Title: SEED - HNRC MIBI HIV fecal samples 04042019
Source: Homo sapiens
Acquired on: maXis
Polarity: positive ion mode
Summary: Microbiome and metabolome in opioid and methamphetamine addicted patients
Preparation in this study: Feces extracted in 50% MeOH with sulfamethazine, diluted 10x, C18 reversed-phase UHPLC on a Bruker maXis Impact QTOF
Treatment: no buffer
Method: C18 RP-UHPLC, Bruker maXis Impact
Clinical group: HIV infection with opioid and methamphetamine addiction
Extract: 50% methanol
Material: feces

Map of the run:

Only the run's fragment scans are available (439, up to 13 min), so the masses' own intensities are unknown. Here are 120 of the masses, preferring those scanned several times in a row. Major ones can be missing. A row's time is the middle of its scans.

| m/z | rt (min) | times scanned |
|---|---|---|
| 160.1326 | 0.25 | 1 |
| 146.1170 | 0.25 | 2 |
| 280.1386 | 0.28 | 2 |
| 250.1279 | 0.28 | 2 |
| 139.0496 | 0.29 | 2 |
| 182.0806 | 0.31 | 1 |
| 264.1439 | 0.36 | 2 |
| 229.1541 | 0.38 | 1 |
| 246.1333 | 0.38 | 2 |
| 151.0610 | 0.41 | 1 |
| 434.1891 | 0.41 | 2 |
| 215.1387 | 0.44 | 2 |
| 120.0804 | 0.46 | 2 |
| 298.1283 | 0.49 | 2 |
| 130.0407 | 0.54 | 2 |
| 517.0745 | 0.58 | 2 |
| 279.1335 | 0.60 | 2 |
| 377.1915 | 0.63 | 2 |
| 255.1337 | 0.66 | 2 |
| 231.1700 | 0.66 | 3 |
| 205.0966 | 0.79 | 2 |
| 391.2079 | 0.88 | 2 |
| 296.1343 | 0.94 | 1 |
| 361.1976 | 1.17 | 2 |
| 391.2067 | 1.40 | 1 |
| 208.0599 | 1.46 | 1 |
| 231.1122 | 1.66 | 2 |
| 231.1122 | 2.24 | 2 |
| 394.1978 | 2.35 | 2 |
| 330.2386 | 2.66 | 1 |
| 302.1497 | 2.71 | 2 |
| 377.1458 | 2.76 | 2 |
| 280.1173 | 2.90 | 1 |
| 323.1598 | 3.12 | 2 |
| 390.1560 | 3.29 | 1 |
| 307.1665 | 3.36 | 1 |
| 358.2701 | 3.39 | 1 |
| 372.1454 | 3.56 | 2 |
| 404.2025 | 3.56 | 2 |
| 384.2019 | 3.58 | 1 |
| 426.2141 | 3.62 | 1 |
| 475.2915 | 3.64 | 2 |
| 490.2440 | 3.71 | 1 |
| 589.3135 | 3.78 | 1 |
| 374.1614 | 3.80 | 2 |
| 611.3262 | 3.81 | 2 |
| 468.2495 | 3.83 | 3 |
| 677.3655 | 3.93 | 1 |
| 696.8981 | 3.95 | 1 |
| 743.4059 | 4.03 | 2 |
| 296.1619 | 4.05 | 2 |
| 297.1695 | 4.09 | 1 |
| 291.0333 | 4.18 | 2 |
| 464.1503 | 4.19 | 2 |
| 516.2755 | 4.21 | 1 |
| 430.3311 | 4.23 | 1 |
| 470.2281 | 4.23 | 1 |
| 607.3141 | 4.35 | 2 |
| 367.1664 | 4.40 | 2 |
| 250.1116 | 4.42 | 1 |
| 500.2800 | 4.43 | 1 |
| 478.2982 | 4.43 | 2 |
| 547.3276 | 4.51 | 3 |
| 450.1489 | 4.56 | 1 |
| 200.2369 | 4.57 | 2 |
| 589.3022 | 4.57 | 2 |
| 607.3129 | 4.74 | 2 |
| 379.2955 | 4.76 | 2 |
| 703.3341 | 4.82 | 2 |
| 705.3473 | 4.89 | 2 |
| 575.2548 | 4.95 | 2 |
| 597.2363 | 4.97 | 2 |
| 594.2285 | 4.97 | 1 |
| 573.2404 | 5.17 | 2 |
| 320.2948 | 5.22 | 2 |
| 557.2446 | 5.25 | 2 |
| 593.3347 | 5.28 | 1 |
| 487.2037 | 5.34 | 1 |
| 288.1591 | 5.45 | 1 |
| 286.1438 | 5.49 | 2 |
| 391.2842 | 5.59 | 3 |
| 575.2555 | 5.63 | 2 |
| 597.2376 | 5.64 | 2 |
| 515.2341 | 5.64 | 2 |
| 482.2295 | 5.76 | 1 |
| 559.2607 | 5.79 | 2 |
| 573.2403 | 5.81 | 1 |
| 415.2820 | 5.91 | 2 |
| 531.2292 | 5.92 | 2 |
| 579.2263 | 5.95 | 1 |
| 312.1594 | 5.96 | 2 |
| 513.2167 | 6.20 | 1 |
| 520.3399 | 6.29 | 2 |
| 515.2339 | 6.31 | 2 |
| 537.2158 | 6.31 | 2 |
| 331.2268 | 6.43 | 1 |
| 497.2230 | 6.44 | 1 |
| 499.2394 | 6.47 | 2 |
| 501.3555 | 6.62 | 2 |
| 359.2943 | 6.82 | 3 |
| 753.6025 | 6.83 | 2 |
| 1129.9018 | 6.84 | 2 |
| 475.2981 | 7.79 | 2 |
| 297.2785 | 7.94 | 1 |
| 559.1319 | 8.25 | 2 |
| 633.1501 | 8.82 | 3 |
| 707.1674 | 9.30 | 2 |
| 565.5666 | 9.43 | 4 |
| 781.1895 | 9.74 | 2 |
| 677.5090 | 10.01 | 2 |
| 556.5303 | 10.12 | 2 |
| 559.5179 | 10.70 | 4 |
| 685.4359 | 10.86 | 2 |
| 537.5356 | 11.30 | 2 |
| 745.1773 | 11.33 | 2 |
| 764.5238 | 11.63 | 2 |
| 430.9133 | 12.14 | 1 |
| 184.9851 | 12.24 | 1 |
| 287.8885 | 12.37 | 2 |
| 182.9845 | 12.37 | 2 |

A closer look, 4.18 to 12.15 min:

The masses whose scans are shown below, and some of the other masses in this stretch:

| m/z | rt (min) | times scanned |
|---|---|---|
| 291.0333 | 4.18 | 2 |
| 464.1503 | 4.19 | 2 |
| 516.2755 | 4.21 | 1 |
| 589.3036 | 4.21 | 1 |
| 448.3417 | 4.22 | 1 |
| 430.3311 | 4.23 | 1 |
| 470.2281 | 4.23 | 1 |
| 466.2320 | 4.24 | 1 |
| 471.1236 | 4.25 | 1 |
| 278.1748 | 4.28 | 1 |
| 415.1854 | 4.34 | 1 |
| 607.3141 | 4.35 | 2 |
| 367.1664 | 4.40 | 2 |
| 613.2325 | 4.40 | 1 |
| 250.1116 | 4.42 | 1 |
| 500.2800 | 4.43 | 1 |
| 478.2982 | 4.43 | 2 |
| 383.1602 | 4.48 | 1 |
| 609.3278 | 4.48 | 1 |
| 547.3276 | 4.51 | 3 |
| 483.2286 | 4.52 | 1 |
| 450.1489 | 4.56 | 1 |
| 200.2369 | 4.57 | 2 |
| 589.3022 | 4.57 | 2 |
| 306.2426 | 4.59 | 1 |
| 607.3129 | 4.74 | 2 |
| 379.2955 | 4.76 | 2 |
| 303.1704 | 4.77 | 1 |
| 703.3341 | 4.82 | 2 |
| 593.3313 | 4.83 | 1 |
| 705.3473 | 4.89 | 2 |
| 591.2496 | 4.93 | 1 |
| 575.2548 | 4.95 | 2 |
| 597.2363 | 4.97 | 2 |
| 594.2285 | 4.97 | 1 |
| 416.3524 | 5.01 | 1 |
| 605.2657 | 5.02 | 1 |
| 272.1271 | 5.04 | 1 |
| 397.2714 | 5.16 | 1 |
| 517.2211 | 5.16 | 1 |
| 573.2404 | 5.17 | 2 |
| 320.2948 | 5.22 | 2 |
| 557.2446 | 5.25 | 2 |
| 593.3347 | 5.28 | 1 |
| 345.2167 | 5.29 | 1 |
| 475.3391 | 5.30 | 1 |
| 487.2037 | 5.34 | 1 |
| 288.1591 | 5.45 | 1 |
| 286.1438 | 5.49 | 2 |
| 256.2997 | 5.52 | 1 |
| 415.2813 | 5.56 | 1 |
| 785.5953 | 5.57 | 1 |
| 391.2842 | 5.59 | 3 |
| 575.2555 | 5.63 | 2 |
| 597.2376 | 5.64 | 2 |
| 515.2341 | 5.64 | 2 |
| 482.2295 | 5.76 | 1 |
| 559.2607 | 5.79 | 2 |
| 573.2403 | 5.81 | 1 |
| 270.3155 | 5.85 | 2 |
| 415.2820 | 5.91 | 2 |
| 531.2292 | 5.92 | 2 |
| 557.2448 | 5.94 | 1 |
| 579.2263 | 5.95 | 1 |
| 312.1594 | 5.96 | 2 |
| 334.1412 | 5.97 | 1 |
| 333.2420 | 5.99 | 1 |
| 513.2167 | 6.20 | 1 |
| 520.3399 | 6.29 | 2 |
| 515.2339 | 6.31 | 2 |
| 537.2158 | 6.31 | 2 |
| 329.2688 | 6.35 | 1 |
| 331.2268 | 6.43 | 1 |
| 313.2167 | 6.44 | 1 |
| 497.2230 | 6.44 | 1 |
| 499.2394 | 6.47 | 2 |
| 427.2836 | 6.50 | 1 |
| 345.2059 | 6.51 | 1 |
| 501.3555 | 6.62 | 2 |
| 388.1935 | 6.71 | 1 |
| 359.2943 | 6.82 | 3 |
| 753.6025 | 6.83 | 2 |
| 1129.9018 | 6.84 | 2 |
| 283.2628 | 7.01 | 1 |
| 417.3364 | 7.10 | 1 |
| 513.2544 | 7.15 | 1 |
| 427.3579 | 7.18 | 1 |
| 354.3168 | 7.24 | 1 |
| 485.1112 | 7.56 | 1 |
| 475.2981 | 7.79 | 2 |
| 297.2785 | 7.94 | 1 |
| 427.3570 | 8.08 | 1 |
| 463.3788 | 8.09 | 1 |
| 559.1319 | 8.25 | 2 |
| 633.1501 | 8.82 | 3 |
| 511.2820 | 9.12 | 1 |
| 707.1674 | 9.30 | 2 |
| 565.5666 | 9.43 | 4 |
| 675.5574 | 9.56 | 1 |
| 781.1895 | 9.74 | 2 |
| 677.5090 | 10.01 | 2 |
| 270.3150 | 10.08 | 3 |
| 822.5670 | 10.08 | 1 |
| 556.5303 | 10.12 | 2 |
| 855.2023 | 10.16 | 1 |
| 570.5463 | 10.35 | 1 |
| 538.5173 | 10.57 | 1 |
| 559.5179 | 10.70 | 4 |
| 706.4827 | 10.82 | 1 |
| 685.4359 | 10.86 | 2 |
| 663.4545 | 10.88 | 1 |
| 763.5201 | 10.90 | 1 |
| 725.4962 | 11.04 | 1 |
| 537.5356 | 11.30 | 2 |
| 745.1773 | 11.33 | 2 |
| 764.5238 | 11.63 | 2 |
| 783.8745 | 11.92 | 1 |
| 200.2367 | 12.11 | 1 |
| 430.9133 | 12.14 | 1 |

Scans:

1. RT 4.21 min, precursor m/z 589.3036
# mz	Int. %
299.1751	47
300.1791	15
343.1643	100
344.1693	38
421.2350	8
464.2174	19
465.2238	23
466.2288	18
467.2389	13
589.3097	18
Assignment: Best ion formula, uncertain: C33H41N4O6+. This scan alone may not settle the call. (p = 0.63).
Fragment ions: 299.1751 C18H23N2O2+ | 343.1643 C19H23N2O4+ | 421.2350 C27H33O4+ | 464.2174 C26H30N3O5+ | 467.2389 C26H33N3O5+•
Ranked candidates for C33H40N4O6 [M+H]+: C=CC1=C(C)C(CC2=NC(=Cc3[nH]c(CC4NC(=O)C(C)=C4CC)c(C)c3CCC(=O)O)C(CCC(=O)O)=C2C)NC1=O: 0.27 | none of these: 0.73

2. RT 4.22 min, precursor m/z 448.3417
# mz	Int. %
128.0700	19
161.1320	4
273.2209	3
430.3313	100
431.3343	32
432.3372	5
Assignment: Composition C27H46NO4+; not identified further. (p = 1.00). Class: Steroids and steroid derivatives.
Fragment ions: 128.0700 C6H10NO2+ | 161.1320 C12H17+ | 430.3313 C27H44NO3+ (H2O lost)

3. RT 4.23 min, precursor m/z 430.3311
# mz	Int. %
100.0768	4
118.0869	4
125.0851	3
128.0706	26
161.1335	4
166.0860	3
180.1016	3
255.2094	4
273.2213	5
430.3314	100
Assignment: Composition C27H44NO3+; not identified further. (p = 0.98).
Fragment ions: 118.0869 C5H12NO2+ | 128.0706 C6H10NO2+ | 166.0860 C9H12NO2+ | 180.1016 C10H14NO2+ | 255.2094 C19H27+ | 273.2213 C19H29O+ | 430.3314 C27H44NO3+ (precursor)

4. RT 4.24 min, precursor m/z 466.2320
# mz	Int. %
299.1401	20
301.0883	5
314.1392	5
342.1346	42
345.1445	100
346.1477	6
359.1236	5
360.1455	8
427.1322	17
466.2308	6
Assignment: Best ion formula, uncertain: C26H32N3O5+. Possibly formed in the source. (p = 0.68).
Fragment ions: 299.1401 C20H17N3+• | 345.1445 C18H21N2O5+ | 466.2308 C26H32N3O5+ (precursor)

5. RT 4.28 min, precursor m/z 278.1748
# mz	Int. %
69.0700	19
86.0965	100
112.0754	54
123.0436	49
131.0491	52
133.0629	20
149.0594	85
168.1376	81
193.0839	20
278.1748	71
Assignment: [M+H]+ of C16H23NO3, probably O=C(CCCCc1ccc(O)c(O)c1)N1CCCCC1. (p = 0.75).
Fragment ions: 69.0700 C5H9+ | 86.0965 C5H12N+ (*N1CCCCC1) | 112.0754 C6H10NO+ (*C(=O)N1CCCCC1) | 123.0436 C7H7O2+ (*Cc1ccc(O)c(O)c1) | 131.0491 C9H7O+ | 149.0594 C9H9O2+ | 168.1376 C10H18NO+ (*CCCCC(=O)N1CCCCC1) | 278.1748 C16H24NO3+ (precursor)
Ranked candidates for C16H23NO3 [M+H]+: O=C(CCCCc1ccc(O)c(O)c1)N1CCCCC1: 0.75 | none of these: 0.25

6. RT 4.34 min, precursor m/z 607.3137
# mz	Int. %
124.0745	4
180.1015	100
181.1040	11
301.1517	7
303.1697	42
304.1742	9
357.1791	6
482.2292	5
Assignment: Likely formula C33H42N4O7 ([M+H]+, ion C33H43N4O7+). (p = 0.89). Class: Tetrapyrroles and derivatives.
Fragment ions: 124.0745 C7H10NO+ | 180.1015 C10H14NO2+ | 303.1697 C17H23N2O3+ | 357.1791 C20H25N2O4+ | 482.2292 C31H32NO4+

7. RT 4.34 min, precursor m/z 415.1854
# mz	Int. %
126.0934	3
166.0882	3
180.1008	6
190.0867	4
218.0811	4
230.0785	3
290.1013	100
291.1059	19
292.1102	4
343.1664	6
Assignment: Best ion formula, uncertain: C22H27N2O6+. (p = 0.50).
Fragment ions: 180.1008 C10H14NO2+ | 218.0811 C12H12NO3+ | 290.1013 C15H16NO5+

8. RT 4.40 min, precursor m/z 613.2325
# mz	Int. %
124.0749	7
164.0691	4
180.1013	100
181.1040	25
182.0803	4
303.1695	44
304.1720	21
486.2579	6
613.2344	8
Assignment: Likely formula C33H35FN2O7 ([M+Na]+, ion C33H35FN2NaO7+). Another ion of the same compound would help confirm this. (p = 0.87).
Fragment ions: 124.0749 C7H10NO+ | 180.1013 C10H14NO2+ | 613.2344 C33H35FN2NaO7+ (precursor)

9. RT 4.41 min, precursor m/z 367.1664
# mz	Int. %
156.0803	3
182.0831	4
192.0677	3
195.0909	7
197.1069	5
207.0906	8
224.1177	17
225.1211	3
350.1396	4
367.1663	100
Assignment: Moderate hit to Rilpivirine, c1cc(Nc2nccc(Nc3c(C)cc(C=CC#N)cc3C)n2)ccc1C#N; C22H18N6 as [M+H]+. The formula is firmer than the structure. Class: Benzenoids / Benzene and substituted derivatives.
Fragment ions: 156.0803 C11H10N+ | 182.0831 C12H10N2+• | 192.0677 C13H8N2+• | 195.0909 C13H11N2+ | 197.1069 C13H13N2+ | 207.0906 C14H11N2+ | 224.1177 C14H14N3+ | 350.1396 C22H16N5+ (NH3 lost) | 367.1663 C22H19N6+ (precursor)

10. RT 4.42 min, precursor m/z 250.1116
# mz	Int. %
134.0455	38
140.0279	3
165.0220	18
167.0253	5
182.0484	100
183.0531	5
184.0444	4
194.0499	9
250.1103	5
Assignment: Composition C11H16N5S+; not identified further. (p = 0.99).
Fragment ions: 134.0455 C5H4N5+ | 165.0220 C6H5N4S+ (C5H11N lost) | 182.0484 C6H8N5S+ (C5H8 lost) | 250.1103 C11H16N5S+ (precursor)

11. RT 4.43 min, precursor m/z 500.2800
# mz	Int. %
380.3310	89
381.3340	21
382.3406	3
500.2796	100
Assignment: Best ion formula, uncertain: C27H43NNaO4S+.

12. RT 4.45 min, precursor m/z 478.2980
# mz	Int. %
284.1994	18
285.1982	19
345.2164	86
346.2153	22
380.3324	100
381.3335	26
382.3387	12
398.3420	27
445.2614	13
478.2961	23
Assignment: Best ion formula, uncertain: C27H44NO4S+. This scan alone may not settle the call.

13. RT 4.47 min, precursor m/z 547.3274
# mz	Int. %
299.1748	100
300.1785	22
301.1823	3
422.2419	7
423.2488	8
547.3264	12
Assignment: Likely formula C32H42N4O4 ([M+H]+, ion C32H43N4O4+). (p = 0.80).
Fragment ions: 299.1748 C18H23N2O2+ | 422.2419 C25H32N3O3+ | 547.3264 C32H43N4O4+ (precursor)

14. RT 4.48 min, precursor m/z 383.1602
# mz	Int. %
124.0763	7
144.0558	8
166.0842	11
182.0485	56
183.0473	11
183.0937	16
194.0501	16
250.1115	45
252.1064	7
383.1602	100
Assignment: Best ion formula, uncertain: C22H19N6O+. This scan alone may not settle the call.

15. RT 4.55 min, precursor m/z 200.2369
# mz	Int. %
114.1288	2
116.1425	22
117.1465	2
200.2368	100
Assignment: Composition C13H30N+; not identified further. (p = 1.00). Class: Organonitrogen compounds.
Fragment ions: 116.1425 C7H18N+ (C6H12 lost) | 200.2368 C13H30N+ (precursor)

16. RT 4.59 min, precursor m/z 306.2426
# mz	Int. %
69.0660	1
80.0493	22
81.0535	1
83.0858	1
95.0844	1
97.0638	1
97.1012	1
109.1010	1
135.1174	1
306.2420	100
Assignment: Composition C19H32NO2+; not identified further. (p = 1.00).
Fragment ions: 80.0493 C5H6N+ | 83.0858 C6H11+ | 97.1012 C7H13+ | 306.2420 C19H32NO2+ (precursor)

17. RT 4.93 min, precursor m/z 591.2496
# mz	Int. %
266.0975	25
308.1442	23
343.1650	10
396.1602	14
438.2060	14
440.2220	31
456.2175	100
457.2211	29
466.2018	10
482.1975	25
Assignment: Likely formula C33H35FN2O7 ([M+H]+, ion C33H36FN2O7+). (p = 0.94). Class: Pyrroles.
Fragment ions: 266.0975 C17H13FNO+ | 308.1442 C20H19FNO+ | 396.1602 C23H23FNO4+ | 482.1975 C27H29FNO6+

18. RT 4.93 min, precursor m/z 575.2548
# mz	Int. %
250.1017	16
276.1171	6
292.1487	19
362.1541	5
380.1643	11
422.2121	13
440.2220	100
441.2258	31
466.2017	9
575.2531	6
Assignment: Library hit: para-Hydroxyatorvastatin; C33H35FN2O6; [M+H]+; CC(C)c1c(C(=O)Nc2ccc(O)cc2)c(-c2ccccc2)c(-c2ccc(F)cc2)n1CCC(O)CC(O)CC(=O)O. Could also be ortho-Hydroxyatorvastatin (CC(C)c1c(C(=O)Nc2ccccc2O)c(-c2ccccc2)c(-c2ccc(F)cc2)n1CCC(O)CC(O)CC(=O)O).
Fragment ions: 250.1017 C17H13FN+ | 276.1171 C19H15FN+ | 292.1487 C20H19FN+ | 422.2121 C26H29FNO3+ | 575.2531 C33H36FN2O6+ (precursor)

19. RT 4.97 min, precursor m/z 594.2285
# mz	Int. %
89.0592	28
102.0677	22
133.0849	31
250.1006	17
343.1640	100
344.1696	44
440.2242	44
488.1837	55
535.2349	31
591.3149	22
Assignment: Low-mass fragments fit 89.0592 C4H9O2+. Often a marker: 89.0592 (polyethylene glycol unit); isomers are possible. Formula: undetermined. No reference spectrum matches.

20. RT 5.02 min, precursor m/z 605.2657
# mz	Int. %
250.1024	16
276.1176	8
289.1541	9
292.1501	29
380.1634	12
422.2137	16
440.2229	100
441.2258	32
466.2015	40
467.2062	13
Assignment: [M+H]+ of C34H37FN2O7; a weak lead is COc1cc(O)ccc1NC(=O)c1c(-c2ccccc2)c(-c2ccc(F)cc2)n(CCC(O)CC(O)CC(=O)O)c1C(C)C or something close to it. (p = 0.52). Class: Pyrroles.
Fragment ions: 250.1024 C17H13FN+ | 276.1176 C19H15FN+ | 422.2137 C29H27FN2+• | 440.2229 C26H31FNO4+
Ranked candidates for C34H37FN2O7 [M+H]+: COc1cc(O)ccc1NC(=O)c1c(-c2ccccc2)c(-c2ccc(F)cc2)n(CCC(O)CC(O)CC(=O)O)c1C(C)C: 0.17 | COc1ccc(NC(=O)c2c(-c3ccccc3)c(-c3ccc(F)cc3)n(CCC(O)CC(O)CC(=O)O)c2C(C)C)c(O)c1 (in silico): 0.04 | CC(C)c1c(C(=O)Nc2ccc(CO)c(O)c2)c(-c2ccccc2)c(-c2ccc(F)cc2)n1CCC(O)CC(O)CC(=O)O (in silico): 0.03 | none of these: 0.76

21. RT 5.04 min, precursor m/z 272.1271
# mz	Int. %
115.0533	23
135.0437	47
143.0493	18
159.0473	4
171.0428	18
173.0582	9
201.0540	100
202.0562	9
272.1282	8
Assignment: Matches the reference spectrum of Piperyline. Formula C16H17NO3, ion [M+H]+, structure O=C(C=CC=Cc1ccc2c(c1)OCO2)N1CCCC1. A positional isomer or stereoisomer could give the same spectrum.
Fragment ions: 115.0533 C9H7+ | 135.0437 C8H7O2+ | 143.0493 C10H7O+ | 171.0428 C11H7O2+ | 173.0582 C11H9O2+ (*C=CC=Cc1ccc2c(c1)OCO2) | 201.0540 C12H9O3+ (*C(=O)C=CC=Cc1ccc2c(c1)OCO2) | 272.1282 C16H18NO3+ (precursor)

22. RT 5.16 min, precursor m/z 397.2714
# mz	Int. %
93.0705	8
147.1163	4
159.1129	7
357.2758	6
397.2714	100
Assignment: Best ion formula, uncertain: C24H38NaO3+. This scan alone may not settle the call. (p = 0.83).
Fragment ions: 93.0705 C7H9+ | 147.1163 C11H15+ | 397.2714 C24H38NaO3+ (precursor)

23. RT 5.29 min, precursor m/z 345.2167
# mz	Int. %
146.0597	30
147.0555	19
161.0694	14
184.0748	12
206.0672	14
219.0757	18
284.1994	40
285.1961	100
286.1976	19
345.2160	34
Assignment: Likely formula C20H28N2O3 ([M+H]+, ion C20H29N2O3+). (p = 0.85).
Fragment ions: 146.0597 C9H8NO+ | 147.0555 C8H7N2O+ | 184.0748 C12H10NO+ | 206.0672 C10H10N2O3+• | 219.0757 C11H11N2O3+ | 284.1994 C19H26NO+ (CH3NO2 lost) | 285.1961 C18H25N2O+ (C2H4O2 lost) | 345.2160 C20H29N2O3+ (precursor)

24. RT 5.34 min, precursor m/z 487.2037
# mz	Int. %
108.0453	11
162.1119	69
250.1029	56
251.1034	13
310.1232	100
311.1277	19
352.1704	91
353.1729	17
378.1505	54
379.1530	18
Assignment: Likely formula C29H27FN2O4 ([M+H]+, ion C29H28FN2O4+). (p = 0.93).
Fragment ions: 108.0453 C3H7FNO2+ | 162.1119 C7H16NO3+ | 250.1029 C17H13FN+ | 310.1232 C19H17FNO2+ | 352.1704 C22H23FNO2+ | 378.1505 C26H19FN2+•
Ranked candidates for C29H27FN2O4 [M+H]+: CC(C)c1c(C(=O)Nc2ccc(O)cc2)c(-c2ccccc2)c(-c2ccc(F)cc2)n1CCC(=O)O (in silico): 0.22 | none of these: 0.78

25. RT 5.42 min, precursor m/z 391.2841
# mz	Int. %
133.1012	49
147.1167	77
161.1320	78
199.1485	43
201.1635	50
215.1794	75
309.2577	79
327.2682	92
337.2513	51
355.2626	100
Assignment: Putatively 12-Ketolithocholic acid (C24H38O4, [M+H]+): CC(CCC(=O)O)C1CCC2C3CCC4CC(O)CCC4(C)C3CC(=O)C12C A positional isomer or stereoisomer could give the same spectrum.
Fragment ions: 133.1012 C10H13+ | 147.1167 C11H15+ | 161.1320 C12H17+ | 201.1635 C15H21+ | 215.1794 C16H23+ | 309.2577 C23H33+ | 327.2682 C23H35O+ (CH2O2 + H2O lost) | 337.2513 C24H33O+ (3 H2O lost) | 355.2626 C24H35O2+ (2 H2O lost)

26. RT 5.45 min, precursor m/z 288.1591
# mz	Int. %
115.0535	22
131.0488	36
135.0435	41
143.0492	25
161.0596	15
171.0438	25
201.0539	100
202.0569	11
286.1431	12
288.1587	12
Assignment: Likely formula C17H21NO3 ([M+H]+, ion C17H22NO3+). (p = 0.98). Class: Benzodioxoles.
Fragment ions: 115.0535 C9H7+ | 131.0488 C9H7O+ | 135.0435 C8H7O2+ | 143.0492 C10H7O+ | 161.0596 C10H9O2+ | 171.0438 C11H7O2+ | 201.0539 C12H9O3+ (C5H13N lost) | 288.1587 C17H22NO3+ (precursor)
Ranked candidates for C17H21NO3 [M+H]+: 5-(1,3-benzodioxol-5-yl)-1-piperidin-1-ylpent-4-en-1-one, O=C(CCC=Cc1ccc2c(c1)OCO2)N1CCCCC1 (in silico): 0.15 | none of these: 0.85

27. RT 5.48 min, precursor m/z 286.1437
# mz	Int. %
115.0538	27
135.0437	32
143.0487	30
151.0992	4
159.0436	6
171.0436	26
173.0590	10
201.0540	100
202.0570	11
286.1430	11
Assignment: Level 2: Piperine | C17H19NO3 | [M+H]+ | O=C(C=CC=Cc1ccc2c(c1)OCO2)N1CCCCC1 Regioisomers cannot be ruled out by MS2.
Fragment ions: 115.0538 C9H7+ | 135.0437 C8H7O2+ | 143.0487 C10H7O+ | 159.0436 C10H7O2+ | 171.0436 C11H7O2+ | 173.0590 C11H9O2+ (*C=CC=Cc1ccc2c(c1)OCO2) | 201.0540 C12H9O3+ (*C(=O)C=CC=Cc1ccc2c(c1)OCO2) | 286.1430 C17H20NO3+ (precursor)

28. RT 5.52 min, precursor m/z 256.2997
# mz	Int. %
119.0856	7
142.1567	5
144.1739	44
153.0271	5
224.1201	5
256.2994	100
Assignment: Composition C17H38N+; not identified further. (p = 1.00). Class: Organonitrogen compounds.
Fragment ions: 144.1739 C9H22N+ | 256.2994 C17H38N+ (precursor)

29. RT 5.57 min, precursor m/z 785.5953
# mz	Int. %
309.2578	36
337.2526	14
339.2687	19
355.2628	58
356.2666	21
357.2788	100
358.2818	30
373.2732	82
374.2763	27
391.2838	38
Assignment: Composition C48H81O8+; not identified further. (p = 1.00). Class: Steroids and steroid derivatives.
Fragment ions: 309.2578 C23H33+ | 337.2526 C24H33O+ | 339.2687 C24H35O+ | 355.2628 C24H35O2+ | 357.2788 C24H37O2+ | 373.2732 C24H37O3+ | 391.2838 C24H39O4+

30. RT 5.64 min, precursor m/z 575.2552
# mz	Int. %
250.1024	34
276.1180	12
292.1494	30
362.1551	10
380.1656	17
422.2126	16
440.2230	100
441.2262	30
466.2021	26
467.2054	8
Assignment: [M+H]+ of C33H35FN2O6. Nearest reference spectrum para-Hydroxyatorvastatin, CC(C)c1c(C(=O)Nc2ccc(O)cc2)c(-c2ccccc2)c(-c2ccc(F)cc2)n1CCC(O)CC(O)CC(=O)O; the fit is partial, so an isomer is as likely. The spectrum does not separate it from ortho-Hydroxyatorvastatin (CC(C)c1c(C(=O)Nc2ccccc2O)c(-c2ccccc2)c(-c2ccc(F)cc2)n1CCC(O)CC(O)CC(=O)O).
Fragment ions: 250.1024 C17H13FN+ | 276.1180 C19H15FN+ | 292.1494 C20H19FN+ | 362.1551 C23H21FNO2+ | 422.2126 C26H29FNO3+ | 440.2230 C26H31FNO4+ | 466.2021 C27H29FNO5+

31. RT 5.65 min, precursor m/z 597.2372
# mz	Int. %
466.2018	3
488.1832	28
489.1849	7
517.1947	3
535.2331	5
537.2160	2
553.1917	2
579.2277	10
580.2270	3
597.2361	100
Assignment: Elutes with scan 30, and the two masses fit one molecule, C33H35FN2O6, as [M+H]+ there and [M+Na]+ here. Without that clue: Likely ortho-Hydroxyatorvastatin, CC(C)c1c(C(=O)Nc2ccccc2O)c(-c2ccccc2)c(-c2ccc(F)cc2)n1CCC(O)CC(O)CC(=O)O or a close isomer (C33H35FN2O6, [M+Na]+). (p = 0.79). Class: Pyrroles.
Fragment ions: 517.1947 C32H30NaO5+ (CH5FN2O lost) | 597.2361 C33H35FN2NaO6+ (precursor)
Ranked candidates for C33H35FN2O6 [M+Na]+: ortho-Hydroxyatorvastatin, CC(C)c1c(C(=O)Nc2ccccc2O)c(-c2ccccc2)c(-c2ccc(F)cc2)n1CCC(O)CC(O)CC(=O)O: 0.18 | para-Hydroxyatorvastatin, CC(C)c1c(C(=O)Nc2ccc(O)cc2)c(-c2ccccc2)c(-c2ccc(F)cc2)n1CCC(O)CC(O)CC(=O)O: 0.14 | none of these: 0.68

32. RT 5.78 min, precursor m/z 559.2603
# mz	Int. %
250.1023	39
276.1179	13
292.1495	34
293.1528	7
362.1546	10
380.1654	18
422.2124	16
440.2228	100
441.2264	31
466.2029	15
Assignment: Likely formula C33H35FN2O5 ([M+H]+, ion C33H36FN2O5+). (p = 1.00). Class: Pyrroles.
Fragment ions: 250.1023 C17H13FN+ | 276.1179 C19H15FN+ | 292.1495 C20H19FN+ | 362.1546 C23H21FNO2+ | 380.1654 C23H23FNO3+ | 422.2124 C26H29FNO3+ | 440.2228 C26H31FNO4+

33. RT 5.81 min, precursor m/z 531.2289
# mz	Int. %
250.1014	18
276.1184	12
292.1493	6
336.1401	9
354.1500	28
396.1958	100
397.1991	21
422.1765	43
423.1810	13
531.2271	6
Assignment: Best ion formula, uncertain: C31H32FN2O5+. (p = 0.58).
Fragment ions: 250.1014 C17H13FN+ | 276.1184 C19H15FN+ | 292.1493 C20H19FN+ | 354.1500 C21H21FNO3+ | 422.1765 C25H25FNO4+ | 531.2271 C31H32FN2O5+ (precursor)

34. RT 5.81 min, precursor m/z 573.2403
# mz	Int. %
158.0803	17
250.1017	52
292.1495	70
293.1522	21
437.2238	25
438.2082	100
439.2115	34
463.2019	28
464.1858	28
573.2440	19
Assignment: Likely formula C33H33FN2O6 ([M+H]+, ion C33H34FN2O6+). This scan alone may not settle the call. (p = 0.88).
Fragment ions: 158.0803 C7H12NO3+ | 250.1017 C17H13FN+ | 292.1495 C20H19FN+ | 437.2238 C26H30FN2O3+ | 573.2440 C33H34FN2O6+ (precursor)

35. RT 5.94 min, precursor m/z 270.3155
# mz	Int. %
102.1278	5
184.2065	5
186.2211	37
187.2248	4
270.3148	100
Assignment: Composition C18H40N+; not identified further. (p = 1.00). Class: Organonitrogen compounds.
Fragment ions: 102.1278 C6H16N+ | 186.2211 C12H28N+ (C6H12 lost) | 270.3148 C18H40N+ (precursor)

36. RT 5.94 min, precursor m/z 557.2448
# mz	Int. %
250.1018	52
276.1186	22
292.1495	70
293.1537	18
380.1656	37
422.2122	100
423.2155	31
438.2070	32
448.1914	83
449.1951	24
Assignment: [M+H]+ of C33H33FN2O5; a weak lead is O-Hydroxyatorvastatin lactone, CC(C)c1c(C(=O)Nc2ccccc2O)c(-c2ccccc2)c(-c2ccc(F)cc2)n1CCC1CC(O)CC(=O)O1 or something close to it. (p = 0.51). Class: Pyrroles.
Fragment ions: 250.1018 C17H13FN+ | 276.1186 C19H15FN+ | 292.1495 C20H19FN+ | 380.1656 C23H23FNO3+ | 422.2122 C26H29FNO3+ | 438.2070 C26H29FNO4+ | 448.1914 C27H27FNO4+
Ranked candidates for C33H33FN2O5 [M+H]+: O-Hydroxyatorvastatin lactone, CC(C)c1c(C(=O)Nc2ccccc2O)c(-c2ccccc2)c(-c2ccc(F)cc2)n1CCC1CC(O)CC(=O)O1: 0.14 | P-Hydroxyatorvastatin lactone, CC(C)c1c(C(=O)Nc2ccc(O)cc2)c(-c2ccccc2)c(-c2ccc(F)cc2)n1CCC1CC(O)CC(=O)O1: 0.09 | none of these: 0.77

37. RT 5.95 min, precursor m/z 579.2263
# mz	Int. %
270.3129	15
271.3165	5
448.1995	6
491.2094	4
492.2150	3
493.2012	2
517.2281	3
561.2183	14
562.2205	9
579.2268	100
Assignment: Elutes with scan 36, and together they fit one molecule, C33H33FN2O5, as [M+H]+ there and [M+Na]+ here. That would make the ion C33H33FN2NaO5+.

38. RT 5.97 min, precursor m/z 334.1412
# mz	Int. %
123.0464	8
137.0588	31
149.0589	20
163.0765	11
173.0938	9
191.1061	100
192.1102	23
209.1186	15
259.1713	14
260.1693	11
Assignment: Tentatively Piperettine, O=C(C=CC=CC=Cc1ccc2c(c1)OCO2)N1CCCCC1 (C19H21NO3, [M+Na]+). (p = 0.65). Class: Benzodioxoles. Another ion of the same compound would help confirm this.
Fragment ions: 137.0588 C8H9O2+ | 149.0589 C9H9O2+ | 173.0938 C10H14NaO+ | 191.1061 C12H15O2+ | 209.1186 C15H15N+•

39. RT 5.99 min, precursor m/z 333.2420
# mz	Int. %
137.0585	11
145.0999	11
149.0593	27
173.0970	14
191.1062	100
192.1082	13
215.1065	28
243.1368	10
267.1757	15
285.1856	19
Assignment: Best ion formula, uncertain: C21H33O3+. This scan alone may not settle the call. (p = 0.89).
Fragment ions: 137.0585 C8H9O2+ | 145.0999 C11H13+ | 149.0593 C9H9O2+ | 191.1062 C12H15O2+

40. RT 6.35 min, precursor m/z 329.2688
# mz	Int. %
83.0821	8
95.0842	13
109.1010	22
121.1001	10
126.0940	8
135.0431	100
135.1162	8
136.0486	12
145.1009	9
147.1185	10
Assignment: Low-mass fragments fit 121.1001 C9H13+, 109.1010 C8H13+. Formula: undetermined. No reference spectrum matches.

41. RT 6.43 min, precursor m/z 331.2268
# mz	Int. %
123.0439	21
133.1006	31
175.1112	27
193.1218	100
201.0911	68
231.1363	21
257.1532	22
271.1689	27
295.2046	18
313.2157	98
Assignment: [M+H]+ of C21H30O3; a weak lead is 11-Hydroxy-THC, CCCCCc1cc(O)c2c(c1)OC(C)(C)C1CCC(CO)=CC21 or something close to it. (p = 0.69).
Fragment ions: 123.0439 C7H7O2+ | 133.1006 C10H13+ | 175.1112 C12H15O+ | 193.1218 C12H17O2+ | 201.0911 C13H13O2+ | 231.1363 C15H19O2+ | 257.1532 C17H21O2+ (C4H10O lost) | 271.1689 C18H23O2+ (C3H8O lost) | 295.2046 C21H27O+ (2 H2O lost) | 313.2157 C21H29O2+ (H2O lost)
Ranked candidates for C21H30O3 [M+H]+: 11-Hydroxy-THC, CCCCCc1cc(O)c2c(c1)OC(C)(C)C1CCC(CO)=CC21: 0.37 | 7-Hydroxycannabidiol, C=C(C)C1CCC(CO)=CC1c1c(O)cc(CCCCC)cc1O: 0.18 | 8-Hydroxy-delta-9-THC, CCCCCc1cc(O)c2c(c1)OC(C)(C)C1CC(O)C(C)=CC21: 0.11 | 6beta-hydroxycannabidiol, C=C(C)C1CC(O)C(C)=CC1c1c(O)cc(CCCCC)cc1O: 0.09 | CCCCCc1cc(O)c2c(c1)OC(C)(C)C1CC=C(C)C(O)C21: 0.04 | none of these: 0.21

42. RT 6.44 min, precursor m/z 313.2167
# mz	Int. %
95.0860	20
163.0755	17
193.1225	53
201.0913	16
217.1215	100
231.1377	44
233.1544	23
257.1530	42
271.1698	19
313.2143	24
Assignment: Appears at about the same time as scan 41, and together they fit one molecule, C21H30O3, as [M+H]+ there and [M+H-H2O]+ here. That would make the ion C21H29O2+.
Fragment ions: 95.0860 C7H11+ | 163.0755 C10H11O2+ | 193.1225 C12H17O2+ | 201.0913 C13H13O2+ | 217.1215 C14H17O2+ (C7H12 lost) | 231.1377 C15H19O2+ (C6H10 lost) | 257.1530 C17H21O2+ (C4H8 lost) | 313.2143 C21H29O2+ (precursor)
Ranked candidates for C21H30O3 [M+H-H2O]+: 11-Hydroxy-THC, CCCCCc1cc(O)c2c(c1)OC(C)(C)C1CCC(CO)=CC21: 0.31 | 7-Hydroxycannabidiol, C=C(C)C1CCC(CO)=CC1c1c(O)cc(CCCCC)cc1O: 0.14 | Cannabielsoin, C=C(C)C1CCC(C)(O)C2Oc3cc(CCCCC)cc(O)c3C12: 0.12 | 6beta-hydroxycannabidiol, C=C(C)C1CC(O)C(C)=CC1c1c(O)cc(CCCCC)cc1O: 0.09 | CCCCCc1cc(O)c2c(c1)OC(C)(CC(O)C=C(C)C)C=C2: 0.06 | none of these: 0.28

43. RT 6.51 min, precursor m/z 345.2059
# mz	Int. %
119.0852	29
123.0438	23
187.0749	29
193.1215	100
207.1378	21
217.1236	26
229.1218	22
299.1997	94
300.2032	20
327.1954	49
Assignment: Tentative: 11-Nor-9-carboxy-.DELTA.9-THC (C21H28O4, [M+H]+), CCCCCc1cc(O)c2c(c1)OC(C)(C)C1CCC(C(=O)O)=CC21, or a close isomer. (Organoheterocyclic compounds > Benzopyrans).
Fragment ions: 119.0852 C9H11+ | 123.0438 C7H7O2+ | 187.0749 C12H11O2+ | 193.1215 C12H17O2+ | 229.1218 C15H17O2+ | 299.1997 C20H27O2+ (CH2O2 lost) | 327.1954 C21H27O3+ (H2O lost)

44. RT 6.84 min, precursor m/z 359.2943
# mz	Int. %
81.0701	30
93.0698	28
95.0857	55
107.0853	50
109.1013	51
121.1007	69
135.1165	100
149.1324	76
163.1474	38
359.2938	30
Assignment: Composition C24H39O2+; not identified further. (p = 1.00). Class: Steroids and steroid derivatives.
Fragment ions: 81.0701 C6H9+ | 93.0698 C7H9+ | 95.0857 C7H11+ | 107.0853 C8H11+ | 109.1013 C8H13+ | 121.1007 C9H13+ | 135.1165 C10H15+ | 149.1324 C11H17+ | 163.1474 C12H19+ | 359.2938 C24H39O2+ (precursor)

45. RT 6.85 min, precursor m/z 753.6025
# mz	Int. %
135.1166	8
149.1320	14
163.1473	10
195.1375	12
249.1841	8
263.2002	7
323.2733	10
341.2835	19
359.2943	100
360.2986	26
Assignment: Composition C48H81O6+; not identified further. (p = 1.00). Class: Steroids and steroid derivatives.
Fragment ions: 135.1166 C10H15+ | 149.1320 C11H17+ | 163.1473 C12H19+ | 195.1375 C12H19O2+ | 249.1841 C16H25O2+ | 263.2002 C17H27O2+ | 323.2733 C24H35+ | 341.2835 C24H37O+ | 359.2943 C24H39O2+

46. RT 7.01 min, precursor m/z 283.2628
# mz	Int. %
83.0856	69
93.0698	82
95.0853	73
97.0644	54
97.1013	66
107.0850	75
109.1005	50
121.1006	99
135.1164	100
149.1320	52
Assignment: Composition C18H35O2+; not identified further. (p = 1.00). Class: Fatty Acyls.
Fragment ions: 83.0856 C6H11+ | 93.0698 C7H9+ | 95.0853 C7H11+ | 97.0644 C6H9O+ | 97.1013 C7H13+ | 107.0850 C8H11+ | 109.1005 C8H13+ | 121.1006 C9H13+ | 135.1164 C10H15+ | 149.1320 C11H17+

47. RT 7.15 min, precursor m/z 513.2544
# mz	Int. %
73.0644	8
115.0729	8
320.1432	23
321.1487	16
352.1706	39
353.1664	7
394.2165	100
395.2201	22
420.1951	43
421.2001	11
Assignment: Likely formula C32H33FN2O3 ([M+H]+, ion C32H34FN2O3+). (p = 0.96). Class: Pyrroles.
Fragment ions: 73.0644 C4H9O+ | 321.1487 C21H21O3+ | 352.1706 C22H23FNO2+ | 353.1664 C21H22FN2O2+
Ranked candidates for C32H33FN2O3 [M+H]+: COC(=O)CCCCn1c(-c2ccc(F)cc2)c(-c2ccccc2)c(C(=O)Nc2ccccc2)c1C(C)C (in silico): 0.22 | none of these: 0.78

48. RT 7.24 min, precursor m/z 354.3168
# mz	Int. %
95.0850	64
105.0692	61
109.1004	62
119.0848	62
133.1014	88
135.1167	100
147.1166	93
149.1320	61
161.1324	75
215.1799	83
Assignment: Low-mass fragments fit 161.1324 C12H17+, 149.1320 C11H17+, 147.1166 C11H15+, 135.1167 C10H15+, 133.1014 C10H13+, 119.0848 C9H11+, 109.1004 C8H13+, 105.0692 C8H9+, 95.0850 C7H11+. Formula: undetermined. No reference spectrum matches.

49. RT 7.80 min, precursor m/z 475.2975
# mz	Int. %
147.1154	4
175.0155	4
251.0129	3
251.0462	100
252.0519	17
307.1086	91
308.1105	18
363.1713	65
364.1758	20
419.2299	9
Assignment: Likely formula C28H43O4P ([M+H]+, ion C28H44O4P+). (p = 0.90). Class: Organic phosphoric acids and derivatives.
Fragment ions: 175.0155 C6H8O4P+ | 251.0462 C12H12O4P+ | 307.1086 C16H20O4P+ | 363.1713 C20H28O4P+

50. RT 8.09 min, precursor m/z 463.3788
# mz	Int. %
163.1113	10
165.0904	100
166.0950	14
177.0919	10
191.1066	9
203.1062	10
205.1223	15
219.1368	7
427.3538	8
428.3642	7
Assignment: Likely formula C29H50O4 ([M+H]+, ion C29H51O4+). (p = 0.96). Class: Prenol lipids.
Fragment ions: 163.1113 C11H15O+ | 165.0904 C10H13O2+ | 191.1066 C12H15O2+ | 203.1062 C13H15O2+ | 205.1223 C13H17O2+ | 219.1368 C14H19O2+
Ranked candidates for C29H50O4 [M+H]+: Cc1c(C)c2c(c(C)c1O)CCC(C)(CCCC(C)CCCC(C)(O)CCCC(C)(C)O)O2: 0.22 | Cc1c(C)c2c(c(C)c1O)CCC(C)(CCCC(C)CC(O)CC(C)CCCC(C)(C)O)O2: 0.05 | CC1=C(C)C(=O)C(CCC(C)(O)CCCC(C)CCCC(C)CCCC(C)CO)=C(C)C1=O: 0.04 | none of these: 0.69

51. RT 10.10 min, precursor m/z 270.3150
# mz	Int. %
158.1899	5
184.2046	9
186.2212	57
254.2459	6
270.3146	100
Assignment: Composition C18H40N+; not identified further. (p = 1.00). Class: Organonitrogen compounds.
Fragment ions: 158.1899 C10H24N+ | 184.2046 C12H26N+ (C6H14 lost) | 186.2212 C12H28N+ (C6H12 lost) | 270.3146 C18H40N+ (precursor)

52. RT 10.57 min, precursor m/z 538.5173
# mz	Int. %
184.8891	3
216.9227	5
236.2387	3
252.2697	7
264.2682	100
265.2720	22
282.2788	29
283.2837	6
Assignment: ceramide; Cer 18:1;O2/16:0; C34H67NO3; [M+H]+. Double-bond positions are not determined.
Fragment ions: 264.2682 C18H34N+ | 282.2788 C18H36NO+

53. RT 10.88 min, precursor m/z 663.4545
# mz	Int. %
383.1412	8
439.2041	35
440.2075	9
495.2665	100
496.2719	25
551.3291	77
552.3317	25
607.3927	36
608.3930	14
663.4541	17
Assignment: Neutral formula C42H63O4P ([M+H]+); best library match Tris(2,4-di-tert-butylphenyl)phosphate, SMILES CC(C)(C)c1cc(C(C)(C)C)ccc1OP(=O)(Oc1ccc(C(C)(C)C)cc1C(C)(C)C)Oc1ccc(C(C)(C)C)cc1C(C)(C)C. Belongs to Organic phosphoric acids and derivatives.
Fragment ions: 383.1412 C22H24O4P+ | 495.2665 C30H40O4P+ | 551.3291 C34H48O4P+ | 663.4541 C42H64O4P+ (precursor)

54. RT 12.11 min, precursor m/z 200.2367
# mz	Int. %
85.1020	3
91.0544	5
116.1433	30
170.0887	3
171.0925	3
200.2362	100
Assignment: Composition C13H30N+; not identified further. (p = 1.00). Class: Organonitrogen compounds.
Fragment ions: 116.1433 C7H18N+ (C6H12 lost) | 200.2362 C13H30N+ (precursor)

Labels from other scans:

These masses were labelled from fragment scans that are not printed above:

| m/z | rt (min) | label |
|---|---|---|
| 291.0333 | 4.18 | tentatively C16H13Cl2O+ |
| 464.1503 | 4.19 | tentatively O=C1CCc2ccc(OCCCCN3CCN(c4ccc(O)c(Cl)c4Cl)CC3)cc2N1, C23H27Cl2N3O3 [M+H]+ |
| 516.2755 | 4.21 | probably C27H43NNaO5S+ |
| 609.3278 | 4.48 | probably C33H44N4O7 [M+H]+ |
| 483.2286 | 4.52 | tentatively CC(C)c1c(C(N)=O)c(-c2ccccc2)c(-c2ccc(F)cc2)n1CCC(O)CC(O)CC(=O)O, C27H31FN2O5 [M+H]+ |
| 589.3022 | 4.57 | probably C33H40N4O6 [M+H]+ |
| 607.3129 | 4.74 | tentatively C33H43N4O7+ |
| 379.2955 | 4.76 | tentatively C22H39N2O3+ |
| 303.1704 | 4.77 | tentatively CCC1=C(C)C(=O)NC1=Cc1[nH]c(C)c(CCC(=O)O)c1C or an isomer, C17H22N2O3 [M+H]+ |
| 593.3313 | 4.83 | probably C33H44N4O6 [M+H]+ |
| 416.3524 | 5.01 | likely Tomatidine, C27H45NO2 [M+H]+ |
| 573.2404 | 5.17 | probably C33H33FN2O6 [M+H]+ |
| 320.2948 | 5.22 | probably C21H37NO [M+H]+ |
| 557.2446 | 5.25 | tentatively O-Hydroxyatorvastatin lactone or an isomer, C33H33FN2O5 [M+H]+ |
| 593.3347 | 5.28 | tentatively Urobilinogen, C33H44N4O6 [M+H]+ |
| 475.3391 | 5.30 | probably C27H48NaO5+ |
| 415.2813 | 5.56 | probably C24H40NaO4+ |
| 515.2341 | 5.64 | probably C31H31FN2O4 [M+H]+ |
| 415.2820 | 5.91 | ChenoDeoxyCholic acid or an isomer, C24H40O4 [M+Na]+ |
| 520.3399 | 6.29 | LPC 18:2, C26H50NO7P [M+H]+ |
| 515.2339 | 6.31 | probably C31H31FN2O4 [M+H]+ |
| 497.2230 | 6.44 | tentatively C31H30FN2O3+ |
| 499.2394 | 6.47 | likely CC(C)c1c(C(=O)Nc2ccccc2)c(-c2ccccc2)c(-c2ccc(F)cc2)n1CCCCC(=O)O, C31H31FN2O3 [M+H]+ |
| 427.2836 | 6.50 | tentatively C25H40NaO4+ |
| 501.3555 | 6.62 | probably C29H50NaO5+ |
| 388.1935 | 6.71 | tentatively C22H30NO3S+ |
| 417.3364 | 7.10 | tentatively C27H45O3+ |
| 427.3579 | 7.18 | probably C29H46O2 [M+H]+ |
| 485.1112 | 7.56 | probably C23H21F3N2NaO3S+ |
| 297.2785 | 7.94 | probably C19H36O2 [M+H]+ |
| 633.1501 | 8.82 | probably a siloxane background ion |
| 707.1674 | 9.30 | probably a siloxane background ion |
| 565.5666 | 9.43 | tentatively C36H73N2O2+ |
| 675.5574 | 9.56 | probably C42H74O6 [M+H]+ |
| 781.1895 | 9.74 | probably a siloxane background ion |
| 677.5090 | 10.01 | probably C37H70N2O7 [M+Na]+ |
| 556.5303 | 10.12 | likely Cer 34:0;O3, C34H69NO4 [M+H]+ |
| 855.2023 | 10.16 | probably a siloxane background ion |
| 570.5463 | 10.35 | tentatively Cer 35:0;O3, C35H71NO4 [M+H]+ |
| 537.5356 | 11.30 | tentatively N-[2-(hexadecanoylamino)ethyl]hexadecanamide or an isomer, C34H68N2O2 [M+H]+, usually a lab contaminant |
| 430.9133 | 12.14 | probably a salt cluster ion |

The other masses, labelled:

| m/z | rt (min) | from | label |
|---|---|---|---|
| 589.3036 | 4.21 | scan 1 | tentatively C33H41N4O6+ |
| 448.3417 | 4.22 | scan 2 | C27H46NO4+ |
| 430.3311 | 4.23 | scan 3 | C27H44NO3+ |
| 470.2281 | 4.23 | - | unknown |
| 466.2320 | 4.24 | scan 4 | tentatively C26H32N3O5+ |
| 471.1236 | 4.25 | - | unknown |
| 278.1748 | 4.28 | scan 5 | likely O=C(CCCCc1ccc(O)c(O)c1)N1CCCCC1, C16H23NO3 [M+H]+ |
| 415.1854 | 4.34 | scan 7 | tentatively C22H27N2O6+ |
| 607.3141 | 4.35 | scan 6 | probably C33H42N4O7 [M+H]+ |
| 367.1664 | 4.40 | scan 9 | tentatively Rilpivirine or an isomer, C22H18N6 [M+H]+ |
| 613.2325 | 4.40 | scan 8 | probably C33H35FN2O7 [M+Na]+ |
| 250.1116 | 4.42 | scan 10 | C11H16N5S+ |
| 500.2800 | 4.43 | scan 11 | tentatively C27H43NNaO4S+ |
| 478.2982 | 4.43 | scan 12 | tentatively C27H44NO4S+ |
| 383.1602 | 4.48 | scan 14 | tentatively C22H19N6O+ |
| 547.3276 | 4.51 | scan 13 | probably C32H42N4O4 [M+H]+ |
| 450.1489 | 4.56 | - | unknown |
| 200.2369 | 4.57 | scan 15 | C13H30N+ |
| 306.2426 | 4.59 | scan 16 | C19H32NO2+ |
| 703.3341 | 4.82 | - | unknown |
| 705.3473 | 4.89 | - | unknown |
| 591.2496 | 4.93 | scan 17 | probably C33H35FN2O7 [M+H]+ |
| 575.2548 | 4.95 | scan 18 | putatively para-Hydroxyatorvastatin or an isomer, C33H35FN2O6 [M+H]+ |
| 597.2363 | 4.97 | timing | probably [M+Na]+ of the molecule that gives 575.2548 (putatively para-Hydroxyatorvastatin or an isomer) |
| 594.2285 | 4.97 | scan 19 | unknown |
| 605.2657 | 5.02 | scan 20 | tentatively COc1cc(O)ccc1NC(=O)c1c(-c2ccccc2)c(-c2ccc(F)cc2)n(CCC(O)CC(O)CC(=O)O)c1C(C)C or an isomer, C34H37FN2O7 [M+H]+ |
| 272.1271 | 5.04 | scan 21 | putatively Piperyline, C16H17NO3 [M+H]+ |
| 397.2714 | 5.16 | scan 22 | tentatively C24H38NaO3+ |
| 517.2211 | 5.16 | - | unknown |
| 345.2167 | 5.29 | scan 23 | probably C20H28N2O3 [M+H]+ |
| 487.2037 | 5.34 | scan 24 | probably C29H27FN2O4 [M+H]+ |
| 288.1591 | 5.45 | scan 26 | probably C17H21NO3 [M+H]+ |
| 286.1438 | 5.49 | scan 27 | putatively Piperine, C17H19NO3 [M+H]+ |
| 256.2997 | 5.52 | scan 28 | C17H38N+ |
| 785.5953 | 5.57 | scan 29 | C48H81O8+ |
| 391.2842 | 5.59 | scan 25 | putatively 12-Ketolithocholic acid, C24H38O4 [M+H]+ |
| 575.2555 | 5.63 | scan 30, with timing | tentatively para-Hydroxyatorvastatin or an isomer, C33H35FN2O6 [M+H]+, though it may just be [M+H]+ of the molecule that gives 597.2376 (likely ortho-Hydroxyatorvastatin or an isomer) |
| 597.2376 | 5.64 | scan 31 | likely ortho-Hydroxyatorvastatin or an isomer, C33H35FN2O6 [M+Na]+ |
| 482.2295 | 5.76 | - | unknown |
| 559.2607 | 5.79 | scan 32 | probably C33H35FN2O5 [M+H]+ |
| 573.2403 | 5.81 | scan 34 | probably C33H33FN2O6 [M+H]+ |
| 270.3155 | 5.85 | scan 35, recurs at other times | C18H40N+ (perhaps background, or a peak's tail) |
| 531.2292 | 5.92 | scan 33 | tentatively C31H32FN2O5+ |
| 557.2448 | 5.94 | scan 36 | tentatively O-Hydroxyatorvastatin lactone or an isomer, C33H33FN2O5 [M+H]+ |
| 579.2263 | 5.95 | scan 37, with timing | probably [M+Na]+ of the molecule that gives 557.2448 (tentatively O-Hydroxyatorvastatin lactone or an isomer) |
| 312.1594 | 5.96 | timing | probably [M+H]+ of the molecule that gives 334.1412 (tentatively Piperettine) |
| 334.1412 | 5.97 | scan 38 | tentatively Piperettine, C19H21NO3 [M+Na]+ |
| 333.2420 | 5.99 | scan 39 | tentatively C21H33O3+ |
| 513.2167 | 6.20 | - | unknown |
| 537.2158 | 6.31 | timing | probably [M+Na]+ of the molecule that gives 515.2339 (C31H31FN2O4) |
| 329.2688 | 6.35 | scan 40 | unknown |
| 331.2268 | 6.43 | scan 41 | tentatively 11-Hydroxy-THC or an isomer, C21H30O3 [M+H]+ |
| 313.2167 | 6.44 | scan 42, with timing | probably [M+H-H2O]+ of the molecule that gives 331.2268 (tentatively 11-Hydroxy-THC or an isomer) |
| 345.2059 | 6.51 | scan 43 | tentatively 11-Nor-9-carboxy-.DELTA.9-THC or an isomer, C21H28O4 [M+H]+ |
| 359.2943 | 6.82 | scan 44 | C24H39O2+ |
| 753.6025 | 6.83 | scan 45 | C48H81O6+ |
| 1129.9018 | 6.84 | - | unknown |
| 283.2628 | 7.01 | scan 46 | C18H35O2+ |
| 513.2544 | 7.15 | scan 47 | probably C32H33FN2O3 [M+H]+ |
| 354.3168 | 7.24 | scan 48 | unknown |
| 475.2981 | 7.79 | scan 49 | probably C28H43O4P [M+H]+ |
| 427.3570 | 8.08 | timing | probably [M+H-2H2O]+ of the molecule that gives 463.3788 (C29H50O4) |
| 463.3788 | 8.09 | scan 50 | probably C29H50O4 [M+H]+ |
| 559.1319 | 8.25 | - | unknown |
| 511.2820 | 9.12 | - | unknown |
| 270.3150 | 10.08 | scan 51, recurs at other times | C18H40N+ (perhaps background, or a peak's tail) |
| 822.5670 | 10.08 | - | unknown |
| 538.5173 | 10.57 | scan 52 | Cer 18:1;O2/16:0, C34H67NO3 [M+H]+ |
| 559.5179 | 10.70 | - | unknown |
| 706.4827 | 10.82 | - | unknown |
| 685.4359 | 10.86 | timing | probably [M+Na]+ of the molecule that gives 663.4545 (putatively Tris(2,4-di-tert-butylphenyl)phosphate), usually a lab contaminant |
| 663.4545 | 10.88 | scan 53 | putatively Tris(2,4-di-tert-butylphenyl)phosphate, C42H63O4P [M+H]+, usually a lab contaminant |
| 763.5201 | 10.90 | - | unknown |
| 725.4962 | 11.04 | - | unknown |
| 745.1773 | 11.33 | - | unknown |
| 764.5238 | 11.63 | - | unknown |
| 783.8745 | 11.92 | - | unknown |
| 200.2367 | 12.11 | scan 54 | C13H30N+ |

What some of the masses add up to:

- At 4.95 min, 2 masses probably come from one molecule, putatively para-Hydroxyatorvastatin or an isomer (C33H35FN2O6): 575.2548 [M+H]+ and 597.2363 [M+Na]+.
- At 5.94 min, 2 masses probably come from one molecule, tentatively O-Hydroxyatorvastatin lactone or an isomer (C33H33FN2O5): 557.2448 [M+H]+ and 579.2263 [M+Na]+.
- At 5.97 min, 2 masses probably come from one molecule, tentatively Piperettine (C19H21NO3): 334.1412 [M+Na]+ and 312.1594 [M+H]+.
- At 6.31 min, 2 masses probably come from one molecule, C31H31FN2O4: 515.2339 [M+H]+ and 537.2158 [M+Na]+.
- At 6.43 min, 2 masses probably come from one molecule, tentatively 11-Hydroxy-THC or an isomer (C21H30O3): 331.2268 [M+H]+ and 313.2167 [M+H-H2O]+.
- At 8.09 min, 2 masses probably come from one molecule, C29H50O4: 463.3788 [M+H]+ and 427.3570 [M+H-2H2O]+.
- At 10.88 min, 2 masses probably come from one molecule, putatively Tris(2,4-di-tert-butylphenyl)phosphate (C42H63O4P), usually a lab contaminant: 663.4545 [M+H]+ and 685.4359 [M+Na]+.